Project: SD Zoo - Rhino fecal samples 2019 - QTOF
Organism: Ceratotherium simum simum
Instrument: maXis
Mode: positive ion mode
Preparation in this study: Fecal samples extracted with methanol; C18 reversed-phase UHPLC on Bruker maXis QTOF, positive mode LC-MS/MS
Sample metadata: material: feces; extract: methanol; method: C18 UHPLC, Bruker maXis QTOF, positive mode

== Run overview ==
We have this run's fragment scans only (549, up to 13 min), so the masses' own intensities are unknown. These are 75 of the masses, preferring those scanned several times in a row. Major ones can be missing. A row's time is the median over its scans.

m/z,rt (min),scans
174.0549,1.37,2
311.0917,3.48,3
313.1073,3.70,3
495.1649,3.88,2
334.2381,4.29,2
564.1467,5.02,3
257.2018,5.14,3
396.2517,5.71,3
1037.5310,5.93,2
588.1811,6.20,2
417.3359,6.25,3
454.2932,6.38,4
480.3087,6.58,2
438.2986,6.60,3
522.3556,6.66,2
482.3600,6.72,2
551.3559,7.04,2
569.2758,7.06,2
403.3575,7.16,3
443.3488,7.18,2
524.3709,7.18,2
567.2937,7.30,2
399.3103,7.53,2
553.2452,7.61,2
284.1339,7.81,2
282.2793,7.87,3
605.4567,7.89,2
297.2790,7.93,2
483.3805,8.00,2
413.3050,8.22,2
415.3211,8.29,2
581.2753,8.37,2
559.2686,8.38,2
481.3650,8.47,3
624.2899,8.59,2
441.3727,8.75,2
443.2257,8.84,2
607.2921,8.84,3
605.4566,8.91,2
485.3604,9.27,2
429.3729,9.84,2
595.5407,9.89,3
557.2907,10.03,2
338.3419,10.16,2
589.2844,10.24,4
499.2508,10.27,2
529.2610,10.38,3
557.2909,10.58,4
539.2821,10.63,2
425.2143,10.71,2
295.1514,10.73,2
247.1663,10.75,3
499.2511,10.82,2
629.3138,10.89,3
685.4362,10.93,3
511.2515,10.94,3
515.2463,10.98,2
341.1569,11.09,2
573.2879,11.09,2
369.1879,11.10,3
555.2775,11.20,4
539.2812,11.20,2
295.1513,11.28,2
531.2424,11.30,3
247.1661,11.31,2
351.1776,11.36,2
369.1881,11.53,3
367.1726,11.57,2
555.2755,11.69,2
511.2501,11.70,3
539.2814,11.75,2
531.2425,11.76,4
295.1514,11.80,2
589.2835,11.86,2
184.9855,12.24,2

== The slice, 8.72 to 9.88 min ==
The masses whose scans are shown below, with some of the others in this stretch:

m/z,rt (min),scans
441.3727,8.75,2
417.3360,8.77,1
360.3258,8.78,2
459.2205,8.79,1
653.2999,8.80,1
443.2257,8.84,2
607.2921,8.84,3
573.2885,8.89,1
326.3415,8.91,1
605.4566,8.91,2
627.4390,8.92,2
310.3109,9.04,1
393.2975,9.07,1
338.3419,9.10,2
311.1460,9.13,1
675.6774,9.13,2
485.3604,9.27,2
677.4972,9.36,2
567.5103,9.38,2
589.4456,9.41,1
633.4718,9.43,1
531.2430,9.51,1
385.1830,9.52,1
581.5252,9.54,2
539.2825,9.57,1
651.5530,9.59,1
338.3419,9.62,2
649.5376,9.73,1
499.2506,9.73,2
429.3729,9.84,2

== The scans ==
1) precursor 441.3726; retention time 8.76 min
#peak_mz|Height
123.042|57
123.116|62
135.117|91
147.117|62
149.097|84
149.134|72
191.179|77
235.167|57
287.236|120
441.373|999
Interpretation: Tentatively 11-oxo-alpha-amyrin, CC1CCC2(C)CCC3(C)C(=CC(=O)C4C5(C)CCC(O)C(C)(C)C5CCC43C)C2C1C (C30H48O2, [M+H]+). Likely class: Prenol lipids.
Peak assignments: m/z 123.116 C9H15+; m/z 135.117 C10H15+; m/z 147.117 C11H15+; m/z 149.097 C10H13O+; m/z 149.134 C11H17+; m/z 191.179 C14H23+; m/z 287.236 C20H31O+; m/z 441.373 C30H49O2+ (precursor)
Candidates for C30H48O2 [M+H]+, with the chance of each: 11-oxo-alpha-amyrin, CC1CCC2(C)CCC3(C)C(=CC(=O)C4C5(C)CCC(O)C(C)(C)C5CCC43C)C2C1C (0.69); 11-oxo-beta-amyrin, CC1(C)CCC2(C)CCC3(C)C(=CC(=O)C4C5(C)CCC(O)C(C)(C)C5CCC43C)C2C1 (0.16); something else (0.15)

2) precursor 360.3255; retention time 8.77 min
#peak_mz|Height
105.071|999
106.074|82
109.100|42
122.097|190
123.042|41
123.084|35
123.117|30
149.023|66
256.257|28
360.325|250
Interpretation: Composition C24H42NO+; not identified further. This scan alone may not settle the call.
Peak assignments: m/z 105.071 C8H9+; m/z 122.097 C8H12N+; m/z 360.325 C24H42NO+ (precursor)

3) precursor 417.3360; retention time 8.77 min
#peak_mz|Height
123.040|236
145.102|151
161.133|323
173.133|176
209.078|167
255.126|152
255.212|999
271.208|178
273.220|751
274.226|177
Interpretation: Composition C27H45O3+; not identified further. This scan alone may not settle the call.

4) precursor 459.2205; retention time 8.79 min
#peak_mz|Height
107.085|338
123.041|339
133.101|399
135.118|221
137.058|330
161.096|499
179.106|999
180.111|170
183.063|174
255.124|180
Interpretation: By mass alone: 133.101 C10H13+, 107.085 C8H11+.

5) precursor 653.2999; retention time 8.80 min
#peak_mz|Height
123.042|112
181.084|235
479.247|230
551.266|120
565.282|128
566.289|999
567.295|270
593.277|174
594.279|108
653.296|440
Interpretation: Best ion formula, uncertain: C37H41N4O7+. This scan alone may not settle the call.

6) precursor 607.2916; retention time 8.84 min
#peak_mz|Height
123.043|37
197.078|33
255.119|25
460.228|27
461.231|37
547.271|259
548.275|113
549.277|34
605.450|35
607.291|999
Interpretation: Best ion formula, uncertain: C36H39N4O5+.
Peak assignments: m/z 460.228 C32H30NO2+; m/z 461.231 C27H31N3O4+•; m/z 547.271 C34H35N4O3+ loss of C2H4O2; m/z 607.291 C36H39N4O5+ (precursor)

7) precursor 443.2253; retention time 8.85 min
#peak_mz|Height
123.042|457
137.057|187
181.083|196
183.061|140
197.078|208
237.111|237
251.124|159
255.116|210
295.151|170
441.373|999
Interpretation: No confident match or formula.

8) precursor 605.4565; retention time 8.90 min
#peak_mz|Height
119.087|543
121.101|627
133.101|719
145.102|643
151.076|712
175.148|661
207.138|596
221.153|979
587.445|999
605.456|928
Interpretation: Best ion formula, uncertain: C40H61O4+. Likely class: Prenol lipids.
Peak assignments: m/z 121.101 C9H13+; m/z 133.101 C10H13+; m/z 145.102 C11H13+; m/z 151.076 C9H11O2+; m/z 175.148 C13H19+; m/z 207.138 C13H19O2+; m/z 221.153 C14H21O2+; m/z 587.445 C40H59O3+ loss of H2O; m/z 605.456 C40H61O4+ (precursor)

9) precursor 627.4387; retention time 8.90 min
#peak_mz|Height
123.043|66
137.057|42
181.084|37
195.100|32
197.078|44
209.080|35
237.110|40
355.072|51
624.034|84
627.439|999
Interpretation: Best ion formula, uncertain: C40H60NaO4+. Another ion of the same compound would help confirm this.

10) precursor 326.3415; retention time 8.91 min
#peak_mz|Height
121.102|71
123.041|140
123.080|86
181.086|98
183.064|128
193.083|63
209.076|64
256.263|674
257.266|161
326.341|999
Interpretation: Likely amylamine-C16:0, CCCCCCCCCCCCCCCC(=O)NCCCCC or a close isomer (C21H43NO, [M+H]+).
Peak assignments: m/z 121.102 C9H13+; m/z 256.263 C16H34NO+ loss of C5H10; m/z 326.341 C21H44NO+ (precursor)

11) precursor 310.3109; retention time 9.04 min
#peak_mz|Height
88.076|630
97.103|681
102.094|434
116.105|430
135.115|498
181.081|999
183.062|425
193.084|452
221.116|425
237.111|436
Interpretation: Composition C20H40NO+; not identified further. This scan alone may not settle the call. Much of the strong signal is not assigned to this ion.

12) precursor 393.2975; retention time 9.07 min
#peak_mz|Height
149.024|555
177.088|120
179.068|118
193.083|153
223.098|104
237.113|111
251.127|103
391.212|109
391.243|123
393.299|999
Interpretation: Best ion formula, uncertain: C22H42NaO4+.

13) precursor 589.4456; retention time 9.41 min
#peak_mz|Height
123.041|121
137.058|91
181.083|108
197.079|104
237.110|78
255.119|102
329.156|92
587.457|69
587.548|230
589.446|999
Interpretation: Unknown.

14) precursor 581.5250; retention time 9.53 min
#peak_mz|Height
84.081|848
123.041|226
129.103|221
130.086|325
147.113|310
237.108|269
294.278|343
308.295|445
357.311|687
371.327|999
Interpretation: Likely formula C35H68N2O4 ([M+H]+, ion C35H69N2O4+).
Peak assignments: m/z 84.081 C5H10N+; m/z 129.103 C6H13N2O+; m/z 130.086 C6H12NO2+; m/z 147.113 C6H15N2O2+; m/z 308.295 C20H38NO+; m/z 357.311 C20H41N2O3+; m/z 371.327 C21H43N2O3+
Candidates for C35H68N2O4 [M+H]+, with the chance of each: CCCCCCCCCCCCCCC(=O)NCCCCC(NC(=O)CCCCCCCCCCCCC)C(=O)O (in silico) (0.08); CCCCCCCCCCCCCCC(=O)NC(CCCCNC(=O)CCCCCCCCCCCCC)C(=O)O (in silico) (0.07); something else (0.85)

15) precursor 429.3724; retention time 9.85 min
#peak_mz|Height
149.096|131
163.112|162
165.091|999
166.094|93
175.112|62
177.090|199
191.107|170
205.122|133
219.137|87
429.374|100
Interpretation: Composition C29H49O2+; not identified further. Likely class: Prenol lipids.
Peak assignments: m/z 149.096 C10H13O+; m/z 163.112 C11H15O+; m/z 165.091 C10H13O2+; m/z 175.112 C12H15O+; m/z 177.090 C11H13O2+; m/z 191.107 C12H15O2+; m/z 205.122 C13H17O2+; m/z 219.137 C14H19O2+; m/z 429.374 C29H49O2+ (precursor)
Candidates for C29H48O2 [M+H]+, with the chance of each: Cc1c(C)c2c(c(C)c1O)CCC(C)(C=CCC(C)CCCC(C)CCCC(C)C)O2 (0.26); something else (0.74)

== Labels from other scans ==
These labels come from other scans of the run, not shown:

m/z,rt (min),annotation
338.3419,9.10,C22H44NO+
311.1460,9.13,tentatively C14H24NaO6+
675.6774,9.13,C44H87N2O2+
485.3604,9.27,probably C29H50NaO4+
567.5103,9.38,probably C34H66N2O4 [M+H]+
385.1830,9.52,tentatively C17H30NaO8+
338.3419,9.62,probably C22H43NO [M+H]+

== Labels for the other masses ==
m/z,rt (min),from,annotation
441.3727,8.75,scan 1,"tentatively 11-oxo-alpha-amyrin, C30H48O2 [M+H]+"
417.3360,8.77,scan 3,probably C27H45O3+
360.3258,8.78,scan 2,probably C24H42NO+
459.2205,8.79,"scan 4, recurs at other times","unknown (perhaps background, or a peak's tail)"
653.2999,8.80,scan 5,tentatively C37H41N4O7+
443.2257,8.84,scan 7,unknown
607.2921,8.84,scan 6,tentatively C36H39N4O5+
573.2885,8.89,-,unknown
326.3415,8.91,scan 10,"likely amylamine-C16:0 or an isomer, C21H43NO [M+H]+, usually a lab contaminant"
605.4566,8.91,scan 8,tentatively C40H61O4+
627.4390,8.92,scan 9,tentatively C40H60NaO4+
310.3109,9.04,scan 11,probably C20H40NO+ (the spectrum may be mixed)
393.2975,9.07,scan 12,tentatively C22H42NaO4+
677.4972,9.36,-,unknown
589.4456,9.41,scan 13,unknown
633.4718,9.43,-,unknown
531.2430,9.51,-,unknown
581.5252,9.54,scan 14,probably C35H68N2O4 [M+H]+
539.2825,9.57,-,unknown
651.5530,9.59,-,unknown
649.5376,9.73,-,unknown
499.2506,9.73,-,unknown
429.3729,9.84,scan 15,C29H49O2+